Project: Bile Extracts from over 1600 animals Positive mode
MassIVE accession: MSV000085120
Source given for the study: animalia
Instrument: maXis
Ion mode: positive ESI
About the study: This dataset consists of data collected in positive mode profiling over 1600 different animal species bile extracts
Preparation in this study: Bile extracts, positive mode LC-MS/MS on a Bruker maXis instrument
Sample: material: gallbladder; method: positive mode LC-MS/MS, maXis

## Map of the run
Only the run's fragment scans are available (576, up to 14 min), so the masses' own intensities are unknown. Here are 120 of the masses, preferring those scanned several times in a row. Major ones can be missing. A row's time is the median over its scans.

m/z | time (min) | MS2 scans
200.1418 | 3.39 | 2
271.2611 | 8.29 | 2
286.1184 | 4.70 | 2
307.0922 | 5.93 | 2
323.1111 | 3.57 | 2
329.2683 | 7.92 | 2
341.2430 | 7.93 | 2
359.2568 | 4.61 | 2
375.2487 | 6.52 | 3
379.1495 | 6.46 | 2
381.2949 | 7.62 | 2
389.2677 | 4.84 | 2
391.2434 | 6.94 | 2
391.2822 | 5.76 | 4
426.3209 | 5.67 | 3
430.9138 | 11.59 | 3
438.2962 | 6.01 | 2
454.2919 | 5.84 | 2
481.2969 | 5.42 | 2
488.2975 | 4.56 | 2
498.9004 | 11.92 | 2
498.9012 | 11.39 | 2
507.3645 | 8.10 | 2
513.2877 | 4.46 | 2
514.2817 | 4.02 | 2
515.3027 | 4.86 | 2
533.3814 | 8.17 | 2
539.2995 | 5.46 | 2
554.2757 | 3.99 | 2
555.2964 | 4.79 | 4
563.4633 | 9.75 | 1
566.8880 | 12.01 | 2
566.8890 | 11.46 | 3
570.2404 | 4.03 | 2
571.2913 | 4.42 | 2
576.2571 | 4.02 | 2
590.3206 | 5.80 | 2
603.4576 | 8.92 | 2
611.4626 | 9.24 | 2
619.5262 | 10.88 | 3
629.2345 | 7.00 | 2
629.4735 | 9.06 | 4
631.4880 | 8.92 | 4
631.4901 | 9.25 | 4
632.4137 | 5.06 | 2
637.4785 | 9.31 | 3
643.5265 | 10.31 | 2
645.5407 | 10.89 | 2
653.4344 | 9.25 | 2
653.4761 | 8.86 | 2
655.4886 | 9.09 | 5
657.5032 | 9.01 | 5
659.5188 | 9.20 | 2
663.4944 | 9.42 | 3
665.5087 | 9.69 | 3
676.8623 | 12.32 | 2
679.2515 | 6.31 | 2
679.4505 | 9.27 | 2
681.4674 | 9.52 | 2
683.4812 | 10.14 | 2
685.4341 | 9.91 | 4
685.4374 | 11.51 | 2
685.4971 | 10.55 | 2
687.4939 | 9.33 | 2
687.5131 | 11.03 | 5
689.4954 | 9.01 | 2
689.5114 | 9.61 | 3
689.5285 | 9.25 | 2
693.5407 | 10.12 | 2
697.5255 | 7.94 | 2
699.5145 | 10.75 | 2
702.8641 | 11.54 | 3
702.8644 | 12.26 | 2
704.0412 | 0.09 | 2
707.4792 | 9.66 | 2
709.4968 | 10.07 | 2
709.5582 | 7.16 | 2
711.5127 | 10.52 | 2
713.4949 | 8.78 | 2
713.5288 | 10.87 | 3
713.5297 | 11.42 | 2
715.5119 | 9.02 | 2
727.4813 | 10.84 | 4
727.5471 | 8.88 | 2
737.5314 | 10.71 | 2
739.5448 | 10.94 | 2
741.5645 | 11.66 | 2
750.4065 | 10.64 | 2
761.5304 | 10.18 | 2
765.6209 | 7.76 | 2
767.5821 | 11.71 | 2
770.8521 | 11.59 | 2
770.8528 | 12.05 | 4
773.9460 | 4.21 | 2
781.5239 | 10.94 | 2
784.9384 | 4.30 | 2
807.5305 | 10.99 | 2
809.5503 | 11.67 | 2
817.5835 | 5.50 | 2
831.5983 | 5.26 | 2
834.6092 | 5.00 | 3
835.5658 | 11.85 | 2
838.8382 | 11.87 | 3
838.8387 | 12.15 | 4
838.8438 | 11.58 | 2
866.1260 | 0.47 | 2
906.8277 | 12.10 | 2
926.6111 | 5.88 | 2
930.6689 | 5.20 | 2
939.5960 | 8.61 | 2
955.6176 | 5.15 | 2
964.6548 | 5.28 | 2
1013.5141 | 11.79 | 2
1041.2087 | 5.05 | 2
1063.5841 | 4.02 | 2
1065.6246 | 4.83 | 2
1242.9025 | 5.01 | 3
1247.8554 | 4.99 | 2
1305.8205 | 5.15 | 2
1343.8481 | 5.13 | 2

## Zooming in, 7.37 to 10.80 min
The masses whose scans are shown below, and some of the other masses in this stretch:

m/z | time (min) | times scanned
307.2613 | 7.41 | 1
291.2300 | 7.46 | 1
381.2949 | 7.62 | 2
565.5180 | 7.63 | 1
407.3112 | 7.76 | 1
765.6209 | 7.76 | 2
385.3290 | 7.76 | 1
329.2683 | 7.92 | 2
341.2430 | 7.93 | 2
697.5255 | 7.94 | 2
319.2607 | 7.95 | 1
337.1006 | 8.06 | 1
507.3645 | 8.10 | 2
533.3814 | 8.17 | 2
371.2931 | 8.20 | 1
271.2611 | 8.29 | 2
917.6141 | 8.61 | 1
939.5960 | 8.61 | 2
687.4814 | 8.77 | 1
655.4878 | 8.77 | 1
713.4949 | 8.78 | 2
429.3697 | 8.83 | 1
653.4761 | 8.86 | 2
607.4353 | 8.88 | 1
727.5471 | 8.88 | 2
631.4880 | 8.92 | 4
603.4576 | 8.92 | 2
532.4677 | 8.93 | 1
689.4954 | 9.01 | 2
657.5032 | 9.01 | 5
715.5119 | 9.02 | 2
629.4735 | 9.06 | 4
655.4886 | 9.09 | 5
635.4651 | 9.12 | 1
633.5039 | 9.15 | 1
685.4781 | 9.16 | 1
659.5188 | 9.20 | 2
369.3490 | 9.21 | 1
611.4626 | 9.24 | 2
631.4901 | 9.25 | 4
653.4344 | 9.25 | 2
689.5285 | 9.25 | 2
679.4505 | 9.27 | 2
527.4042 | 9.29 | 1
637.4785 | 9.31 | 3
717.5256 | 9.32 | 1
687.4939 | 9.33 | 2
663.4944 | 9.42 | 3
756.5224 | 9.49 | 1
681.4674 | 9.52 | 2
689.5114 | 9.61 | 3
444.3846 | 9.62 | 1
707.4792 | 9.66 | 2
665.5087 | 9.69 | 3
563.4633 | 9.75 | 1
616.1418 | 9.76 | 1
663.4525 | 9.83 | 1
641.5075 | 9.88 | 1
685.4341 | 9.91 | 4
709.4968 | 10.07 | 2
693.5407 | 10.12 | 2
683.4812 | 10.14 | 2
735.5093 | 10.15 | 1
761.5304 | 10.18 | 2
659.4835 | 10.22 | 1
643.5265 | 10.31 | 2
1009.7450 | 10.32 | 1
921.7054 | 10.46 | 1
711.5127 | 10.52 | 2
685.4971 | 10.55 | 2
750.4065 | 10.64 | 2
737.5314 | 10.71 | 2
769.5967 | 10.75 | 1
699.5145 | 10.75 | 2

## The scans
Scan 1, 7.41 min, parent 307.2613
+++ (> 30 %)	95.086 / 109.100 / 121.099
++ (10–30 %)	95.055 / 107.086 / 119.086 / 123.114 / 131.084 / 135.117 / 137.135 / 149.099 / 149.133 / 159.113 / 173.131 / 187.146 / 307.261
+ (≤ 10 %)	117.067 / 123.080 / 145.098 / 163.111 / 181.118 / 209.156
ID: Ion formula C20H35O2+; adduct and structure open. Confidence 1.00.
Annotated peaks: 307.261 C20H35O2+ (precursor); 163.111 C11H15O+ (loss of C9H20O); 135.117 C10H15+ (loss of C10H20O2); 131.084 C10H11+; 123.080 C8H11O+ (loss of C12H24O); 119.086 C9H11+ (loss of C11H24O2); 109.100 C8H13+ (loss of C12H22O2); 107.086 C8H11+; 95.086 C7H11+

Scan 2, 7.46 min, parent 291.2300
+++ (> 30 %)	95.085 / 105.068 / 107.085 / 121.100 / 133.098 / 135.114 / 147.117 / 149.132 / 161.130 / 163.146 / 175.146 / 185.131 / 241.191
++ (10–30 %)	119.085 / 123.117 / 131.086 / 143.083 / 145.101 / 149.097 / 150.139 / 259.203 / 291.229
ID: Best ion formula, uncertain: C19H31O2+. Confidence 0.80.
Annotated peaks: 291.229 C19H31O2+ (precursor); 259.203 C18H27O+ (loss of CH4O); 163.146 C12H19+ (loss of C7H12O2); 149.132 C11H17+ (loss of C8H14O2); 147.117 C11H15+ (loss of C8H16O2); 145.101 C11H13+ (loss of C8H18O2); 123.117 C9H15+ (loss of C10H16O2); 121.100 C9H13+ (loss of C10H18O2); 119.085 C9H11+ (loss of C10H20O2); 107.085 C8H11+ (loss of C11H20O2); 105.068 C8H9+ (loss of C11H22O2); 95.085 C7H11+ (loss of C12H20O2)

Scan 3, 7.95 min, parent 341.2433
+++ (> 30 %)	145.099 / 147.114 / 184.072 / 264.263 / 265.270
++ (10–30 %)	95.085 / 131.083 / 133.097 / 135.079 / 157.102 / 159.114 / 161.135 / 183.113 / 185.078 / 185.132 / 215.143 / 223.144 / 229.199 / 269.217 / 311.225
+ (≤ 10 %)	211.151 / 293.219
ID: Small ions: 95.085 C7H11+.

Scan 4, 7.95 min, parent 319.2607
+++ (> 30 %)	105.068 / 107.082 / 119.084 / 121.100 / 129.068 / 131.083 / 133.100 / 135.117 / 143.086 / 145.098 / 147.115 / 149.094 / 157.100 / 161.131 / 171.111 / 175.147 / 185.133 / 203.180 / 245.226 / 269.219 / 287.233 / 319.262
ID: Tentatively the lipid FA 20:4 methyl ester (C21H34O2, [M+H]+). Confidence 0.59.
Annotated peaks: 319.262 C21H35O2+ (precursor); 245.226 C18H29+ (loss of C3H6O2); 175.147 C13H19+ (loss of C8H16O2); 161.131 C12H17+ (loss of C9H18O2); 157.100 C12H13+; 147.115 C11H15+ (loss of C10H20O2); 143.086 C11H11+; 135.117 C10H15+ (loss of C11H20O2); 133.100 C10H13+ (loss of C11H22O2); 129.068 C10H9+; 121.100 C9H13+ (loss of C12H22O2); 119.084 C9H11+

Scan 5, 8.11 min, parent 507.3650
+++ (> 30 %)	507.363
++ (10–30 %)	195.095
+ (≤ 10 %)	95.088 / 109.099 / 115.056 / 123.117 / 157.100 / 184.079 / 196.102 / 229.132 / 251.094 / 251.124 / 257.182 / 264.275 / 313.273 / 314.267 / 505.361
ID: Small ions: 157.100 C12H13+, 123.117 C9H15+.

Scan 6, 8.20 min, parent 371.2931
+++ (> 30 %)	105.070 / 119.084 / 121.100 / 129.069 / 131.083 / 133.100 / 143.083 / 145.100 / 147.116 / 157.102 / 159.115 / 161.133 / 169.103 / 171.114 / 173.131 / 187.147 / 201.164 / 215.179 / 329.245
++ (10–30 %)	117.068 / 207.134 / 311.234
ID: Ion formula C25H39O2+; adduct and structure open. Confidence 0.99.
Annotated peaks: 329.245 C22H33O2+ (loss of C3H6); 311.234 C22H31O+ (loss of C3H8O); 215.179 C16H23+ (loss of C9H16O2); 201.164 C15H21+ (loss of C10H18O2); 187.147 C14H19+ (loss of C11H20O2); 173.131 C13H17+ (loss of C12H22O2); 159.115 C12H15+; 147.116 C11H15+; 145.100 C11H13+; 133.100 C10H13+; 129.069 C10H9+; 121.100 C9H13+; 119.084 C9H11+; 105.070 C8H9+

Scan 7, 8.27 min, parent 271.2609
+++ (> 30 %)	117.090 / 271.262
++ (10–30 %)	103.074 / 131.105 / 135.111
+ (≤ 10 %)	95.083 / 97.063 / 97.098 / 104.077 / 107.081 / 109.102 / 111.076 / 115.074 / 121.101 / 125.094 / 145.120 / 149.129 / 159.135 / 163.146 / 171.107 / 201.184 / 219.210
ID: Ion C17H35O2+, likely [M+H]+ of C17H34O2; structure open. Confidence 0.95. Class: Fatty Acyls.
Annotated peaks: 271.262 C17H35O2+ (precursor); 219.210 C16H27+; 201.184 C12H25O2+ (loss of C5H10); 131.105 C7H15O2+ (loss of C10H20); 121.101 C9H13+; 117.090 C6H13O2+ (loss of C11H22); 115.074 C6H11O2+ (loss of C11H24); 109.102 C8H13+; 103.074 C5H11O2+ (loss of C12H24); 97.063 C6H9O+

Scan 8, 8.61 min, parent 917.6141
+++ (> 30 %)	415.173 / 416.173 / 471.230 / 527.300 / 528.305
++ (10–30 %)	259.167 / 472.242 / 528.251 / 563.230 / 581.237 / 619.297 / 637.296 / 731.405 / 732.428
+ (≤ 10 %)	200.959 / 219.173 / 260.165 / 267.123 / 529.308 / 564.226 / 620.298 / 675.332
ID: Tentatively CC(C)(C)c1cc(CCC(=O)OCC(CO)(COC(=O)CCc2cc(C(C)(C)C)c(O)c(C(C)(C)C)c2)COC(=O)CCc2cc(C(C)(C)C)c(O)c(C(C)(C)C)c2)cc(C(C)(C)C)c1O (C56H84O10, [M+H]+). This scan alone may not settle the call. Confidence 0.68.
Possible structures for C56H84O10 [M+H]+ (probability): CC(C)(C)c1cc(CCC(=O)OCC(CO)(COC(=O)CCc2cc(C(C)(C)C)c(O)c(C(C)(C)C)c2)COC(=O)CCc2cc(C(C)(C)C)c(O)c(C(C)(C)C)c2)cc(C(C)(C)C)c1O 68%; none of these 32%
Annotated peaks: 637.296 C36H45O10+; 581.237 C32H37O10+; 528.251 C33H36O6+•; 527.300 C31H43O7+; 472.242 C27H36O7+•; 471.230 C34H31O2+; 416.173 C30H24O2+•; 415.173 C23H27O7+; 259.167 C17H23O2+; 219.173 C15H23O+

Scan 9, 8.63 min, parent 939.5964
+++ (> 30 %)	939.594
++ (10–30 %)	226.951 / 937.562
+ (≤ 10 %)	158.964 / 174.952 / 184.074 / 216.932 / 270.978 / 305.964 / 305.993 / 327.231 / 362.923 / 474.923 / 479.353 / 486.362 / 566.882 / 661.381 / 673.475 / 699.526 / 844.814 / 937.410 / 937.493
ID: Appears at about the same time as scan 8, and the two masses fit one molecule, C56H84O10, as [M+H]+ there and [M+Na]+ here. From this scan alone: Best ion formula, uncertain: C51H88O13P+. This scan alone may not settle the call.

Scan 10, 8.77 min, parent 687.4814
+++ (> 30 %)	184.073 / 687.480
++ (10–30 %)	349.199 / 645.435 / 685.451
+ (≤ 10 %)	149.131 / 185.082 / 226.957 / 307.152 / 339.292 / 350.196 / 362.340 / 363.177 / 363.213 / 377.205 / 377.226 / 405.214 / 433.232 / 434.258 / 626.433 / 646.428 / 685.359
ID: Losses from the precursor: C3H6 to 645.435. Small ions: 149.131 C11H17+.

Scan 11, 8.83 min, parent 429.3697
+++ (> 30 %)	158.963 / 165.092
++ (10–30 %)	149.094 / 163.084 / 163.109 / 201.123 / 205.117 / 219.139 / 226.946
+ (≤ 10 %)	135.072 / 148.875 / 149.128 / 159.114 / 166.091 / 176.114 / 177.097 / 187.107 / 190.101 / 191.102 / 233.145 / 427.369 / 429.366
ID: Ion formula C29H49O2+; adduct and structure open. This scan alone may not settle the call. Much of the strong signal is not assigned to this ion.

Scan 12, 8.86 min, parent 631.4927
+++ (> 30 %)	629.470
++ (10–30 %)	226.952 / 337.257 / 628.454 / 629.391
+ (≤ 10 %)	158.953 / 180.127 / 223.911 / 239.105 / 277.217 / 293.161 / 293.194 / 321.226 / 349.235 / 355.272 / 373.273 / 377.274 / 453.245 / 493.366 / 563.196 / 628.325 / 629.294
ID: Best ion formula, uncertain: C39H67O6+. Much of the strong signal is not assigned to this ion.

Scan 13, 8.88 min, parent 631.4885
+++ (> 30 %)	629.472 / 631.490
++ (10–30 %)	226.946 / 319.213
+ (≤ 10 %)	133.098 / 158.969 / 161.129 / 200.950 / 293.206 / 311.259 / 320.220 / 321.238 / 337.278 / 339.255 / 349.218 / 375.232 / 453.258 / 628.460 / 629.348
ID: Ion formula C37H68NaO6+; adduct and structure open. This scan alone may not settle the call.

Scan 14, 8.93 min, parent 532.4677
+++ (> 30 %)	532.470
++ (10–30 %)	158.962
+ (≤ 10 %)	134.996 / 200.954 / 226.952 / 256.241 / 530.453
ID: Best ion formula, uncertain: C34H62NO3+. This scan alone may not settle the call.

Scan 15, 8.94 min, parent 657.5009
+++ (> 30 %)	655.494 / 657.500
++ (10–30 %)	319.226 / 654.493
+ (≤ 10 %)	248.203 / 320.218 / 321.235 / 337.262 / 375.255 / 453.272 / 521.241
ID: Best ion formula, uncertain: C39H70NaO6+. This scan alone may not settle the call.

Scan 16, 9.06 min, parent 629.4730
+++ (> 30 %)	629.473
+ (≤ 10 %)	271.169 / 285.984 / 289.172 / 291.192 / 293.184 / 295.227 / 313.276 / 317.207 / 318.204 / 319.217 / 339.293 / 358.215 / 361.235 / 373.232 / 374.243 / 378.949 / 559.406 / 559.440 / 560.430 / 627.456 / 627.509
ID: Best ion formula, uncertain: C37H66NaO6+.

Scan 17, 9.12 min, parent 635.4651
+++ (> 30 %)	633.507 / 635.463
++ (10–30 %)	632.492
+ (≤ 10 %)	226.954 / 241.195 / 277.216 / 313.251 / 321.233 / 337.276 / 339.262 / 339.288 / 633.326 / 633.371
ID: Best ion formula, uncertain: C34H68O8P+. This scan alone may not settle the call. Much of the strong signal is not assigned to this ion.

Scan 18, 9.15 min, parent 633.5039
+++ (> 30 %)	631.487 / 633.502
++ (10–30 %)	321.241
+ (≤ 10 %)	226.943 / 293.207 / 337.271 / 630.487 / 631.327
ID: Best ion formula, uncertain: C39H69O6+. This scan alone may not settle the call.

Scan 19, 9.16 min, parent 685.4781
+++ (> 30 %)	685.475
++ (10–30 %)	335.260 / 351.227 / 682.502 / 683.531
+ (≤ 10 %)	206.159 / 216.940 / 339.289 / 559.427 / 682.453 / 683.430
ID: Best ion formula, uncertain: C38H70O8P+.

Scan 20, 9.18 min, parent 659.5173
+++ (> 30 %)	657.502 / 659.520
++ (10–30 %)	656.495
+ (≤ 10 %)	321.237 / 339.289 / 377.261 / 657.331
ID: Ion formula C39H72NaO6+; adduct and structure open.

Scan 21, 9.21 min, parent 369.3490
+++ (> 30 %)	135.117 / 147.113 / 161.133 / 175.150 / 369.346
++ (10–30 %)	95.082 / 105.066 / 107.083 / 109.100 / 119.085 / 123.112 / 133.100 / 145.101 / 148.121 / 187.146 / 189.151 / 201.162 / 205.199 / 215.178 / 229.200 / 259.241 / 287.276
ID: Best ion formula, uncertain: C27H45+.

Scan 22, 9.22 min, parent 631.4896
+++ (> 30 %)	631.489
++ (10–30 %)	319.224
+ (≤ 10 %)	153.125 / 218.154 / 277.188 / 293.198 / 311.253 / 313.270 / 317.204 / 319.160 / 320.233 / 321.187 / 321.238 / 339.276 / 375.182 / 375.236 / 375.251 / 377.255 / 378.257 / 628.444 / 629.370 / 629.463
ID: Best ion formula, uncertain: C37H68NaO6+.
Annotated peaks: 631.489 C37H68NaO6+ (precursor); 375.251 C21H36NaO4+; 313.270 C19H37O3+; 311.253 C17H36NaO3+; 153.125 C8H18NaO+

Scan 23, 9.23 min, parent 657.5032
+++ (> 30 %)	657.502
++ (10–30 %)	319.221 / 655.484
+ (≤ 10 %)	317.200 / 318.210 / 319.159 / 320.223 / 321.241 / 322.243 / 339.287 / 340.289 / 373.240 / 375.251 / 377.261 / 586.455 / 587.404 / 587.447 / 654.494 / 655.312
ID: Ion C39H70NaO6+, likely [M+Na]+ of C39H70O6; structure open. Confidence 0.94.
Annotated peaks: 657.502 C39H70NaO6+ (precursor); 321.241 C20H33O3+; 319.221 C18H32NaO3+

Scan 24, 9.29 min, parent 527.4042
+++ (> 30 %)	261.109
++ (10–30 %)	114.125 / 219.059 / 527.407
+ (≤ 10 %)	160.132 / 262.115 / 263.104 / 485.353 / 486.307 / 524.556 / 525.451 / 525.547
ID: Formula candidates: C29H55N2O6+ 0.18.

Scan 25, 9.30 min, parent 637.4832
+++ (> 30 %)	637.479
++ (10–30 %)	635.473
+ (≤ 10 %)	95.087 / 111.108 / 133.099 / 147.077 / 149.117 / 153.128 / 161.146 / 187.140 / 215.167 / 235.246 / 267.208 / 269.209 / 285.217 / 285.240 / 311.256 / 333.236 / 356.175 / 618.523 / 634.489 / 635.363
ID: Small ions: 149.117 C7H17O3+.

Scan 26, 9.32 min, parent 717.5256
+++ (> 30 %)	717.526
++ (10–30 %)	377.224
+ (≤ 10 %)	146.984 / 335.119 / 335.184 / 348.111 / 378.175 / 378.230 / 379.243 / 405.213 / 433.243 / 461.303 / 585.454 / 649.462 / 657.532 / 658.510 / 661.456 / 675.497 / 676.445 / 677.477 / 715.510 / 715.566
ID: Best ion formula, uncertain: C41H74NaO8+.

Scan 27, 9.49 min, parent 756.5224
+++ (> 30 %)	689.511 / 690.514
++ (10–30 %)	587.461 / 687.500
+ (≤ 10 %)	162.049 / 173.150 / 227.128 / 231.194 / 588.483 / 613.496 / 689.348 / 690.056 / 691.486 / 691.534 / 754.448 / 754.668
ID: Formula candidates: C41H74NO11+ 0.29.

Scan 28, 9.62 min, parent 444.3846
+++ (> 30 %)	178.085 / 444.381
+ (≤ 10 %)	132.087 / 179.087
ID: Best ion formula, uncertain: C29H50NO2+. This scan alone may not settle the call. Confidence 0.66.
Possible structures for C29H49NO2 [M+H]+ (probability): Cc1c(C)c2c(c(C)c1N=O)CCC(C)(CCCC(C)CCCC(C)CCCC(C)C)O2 30%; none of these 70%
Annotated peaks: 444.381 C29H50NO2+ (precursor); 178.085 C10H12NO2+

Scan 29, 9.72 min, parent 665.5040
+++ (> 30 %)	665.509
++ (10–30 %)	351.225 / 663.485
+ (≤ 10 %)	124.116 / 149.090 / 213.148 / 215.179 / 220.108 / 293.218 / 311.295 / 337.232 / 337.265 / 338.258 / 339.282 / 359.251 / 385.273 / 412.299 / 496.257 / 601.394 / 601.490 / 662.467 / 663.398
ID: Small ions: 149.090 C5H13N2O3+.

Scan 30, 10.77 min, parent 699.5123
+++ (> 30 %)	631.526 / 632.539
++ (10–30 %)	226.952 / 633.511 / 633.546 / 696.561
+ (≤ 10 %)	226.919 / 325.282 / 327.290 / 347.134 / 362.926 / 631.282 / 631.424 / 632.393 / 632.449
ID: Likely inorganic or metal-containing ion. This scan alone may not settle the call. Confidence 0.78.

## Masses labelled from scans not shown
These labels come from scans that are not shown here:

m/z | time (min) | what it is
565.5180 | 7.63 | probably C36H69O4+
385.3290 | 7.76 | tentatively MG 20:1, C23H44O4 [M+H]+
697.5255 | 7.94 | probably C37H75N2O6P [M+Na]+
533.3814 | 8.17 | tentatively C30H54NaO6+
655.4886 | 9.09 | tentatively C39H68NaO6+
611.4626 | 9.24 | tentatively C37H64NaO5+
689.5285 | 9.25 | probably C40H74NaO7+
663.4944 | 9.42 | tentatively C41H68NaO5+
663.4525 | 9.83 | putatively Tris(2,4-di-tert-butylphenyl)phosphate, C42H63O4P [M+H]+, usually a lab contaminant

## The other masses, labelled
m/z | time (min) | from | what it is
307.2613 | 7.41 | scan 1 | C20H35O2+
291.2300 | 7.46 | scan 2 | tentatively C19H31O2+
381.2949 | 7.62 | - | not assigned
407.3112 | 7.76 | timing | probably [M+Na]+ of the molecule that gives 385.3290 (tentatively MG 20:1)
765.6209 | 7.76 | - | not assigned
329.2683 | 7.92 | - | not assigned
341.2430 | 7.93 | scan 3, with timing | probably [M+Na]+ of the molecule that gives 319.2607 (tentatively FA 20:4 methyl ester)
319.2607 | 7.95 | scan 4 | tentatively FA 20:4 methyl ester, C21H34O2 [M+H]+
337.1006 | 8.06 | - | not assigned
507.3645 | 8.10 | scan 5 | not assigned
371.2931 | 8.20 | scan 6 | C25H39O2+
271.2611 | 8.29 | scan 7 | probably C17H34O2 [M+H]+
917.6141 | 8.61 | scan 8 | tentatively CC(C)(C)c1cc(CCC(=O)OCC(CO)(COC(=O)CCc2cc(C(C)(C)C)c(O)c(C(C)(C)C)c2)COC(=O)CCc2cc(C(C)(C)C)c(O)c(C(C)(C)C)c2)cc(C(C)(C)C)c1O, C56H84O10 [M+H]+, usually a lab contaminant
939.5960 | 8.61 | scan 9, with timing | tentatively C51H88O13P+, though it may just be [M+Na]+ of the molecule that gives 917.6141 (C56H84O10), usually a lab contaminant
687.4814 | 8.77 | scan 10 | not assigned
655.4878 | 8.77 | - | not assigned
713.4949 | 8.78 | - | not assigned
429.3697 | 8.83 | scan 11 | probably C29H49O2+ (the spectrum may be mixed)
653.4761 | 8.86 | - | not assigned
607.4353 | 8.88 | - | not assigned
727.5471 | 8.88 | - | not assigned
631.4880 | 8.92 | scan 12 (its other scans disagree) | tentatively C39H67O6+ (the spectrum may be mixed)
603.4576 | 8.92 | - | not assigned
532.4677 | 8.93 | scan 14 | tentatively C34H62NO3+
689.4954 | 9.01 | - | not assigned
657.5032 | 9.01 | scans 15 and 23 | probably C39H70O6 [M+Na]+
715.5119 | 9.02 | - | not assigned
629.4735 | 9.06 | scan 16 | tentatively C37H66NaO6+
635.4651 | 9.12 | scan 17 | tentatively C34H68O8P+ (the spectrum may be mixed)
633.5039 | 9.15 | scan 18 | tentatively C39H69O6+
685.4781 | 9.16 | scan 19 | tentatively C38H70O8P+
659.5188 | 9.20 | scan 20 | probably C39H72NaO6+
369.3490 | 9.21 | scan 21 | tentatively C27H45+
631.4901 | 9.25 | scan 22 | tentatively C37H68NaO6+
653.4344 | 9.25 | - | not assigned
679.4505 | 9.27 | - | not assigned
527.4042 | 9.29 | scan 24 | not assigned
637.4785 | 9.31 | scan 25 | not assigned
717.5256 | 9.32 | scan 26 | tentatively C41H74NaO8+
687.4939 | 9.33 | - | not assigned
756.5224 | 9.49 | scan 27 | not assigned
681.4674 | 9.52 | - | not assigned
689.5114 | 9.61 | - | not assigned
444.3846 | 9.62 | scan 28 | tentatively C29H50NO2+
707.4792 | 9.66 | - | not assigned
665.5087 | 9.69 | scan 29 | not assigned
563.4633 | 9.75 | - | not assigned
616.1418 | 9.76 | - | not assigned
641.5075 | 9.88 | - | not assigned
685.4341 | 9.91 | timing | probably [M+Na]+ of the molecule that gives 663.4525 (putatively Tris(2,4-di-tert-butylphenyl)phosphate), usually a lab contaminant
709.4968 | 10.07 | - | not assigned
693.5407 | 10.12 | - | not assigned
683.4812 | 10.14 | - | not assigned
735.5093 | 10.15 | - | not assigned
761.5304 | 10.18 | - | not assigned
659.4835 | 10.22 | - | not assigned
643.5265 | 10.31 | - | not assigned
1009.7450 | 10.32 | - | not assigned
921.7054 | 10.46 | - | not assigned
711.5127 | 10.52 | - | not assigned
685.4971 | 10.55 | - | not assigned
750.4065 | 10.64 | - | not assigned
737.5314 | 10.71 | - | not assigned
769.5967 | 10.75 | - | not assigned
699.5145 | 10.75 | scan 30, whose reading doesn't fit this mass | not assigned

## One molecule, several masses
- At 7.76 min, 2 masses probably come from one molecule, tentatively MG 20:1 (C23H44O4): 385.3290 [M+H]+ and 407.3112 [M+Na]+.
- At 7.95 min, 2 masses probably come from one molecule, tentatively FA 20:4 methyl ester (C21H34O2): 319.2607 [M+H]+ and 341.2430 [M+Na]+.
- At 9.83 min, 2 masses probably come from one molecule, putatively Tris(2,4-di-tert-butylphenyl)phosphate (C42H63O4P), usually a lab contaminant: 663.4525 [M+H]+ and 685.4341 [M+Na]+.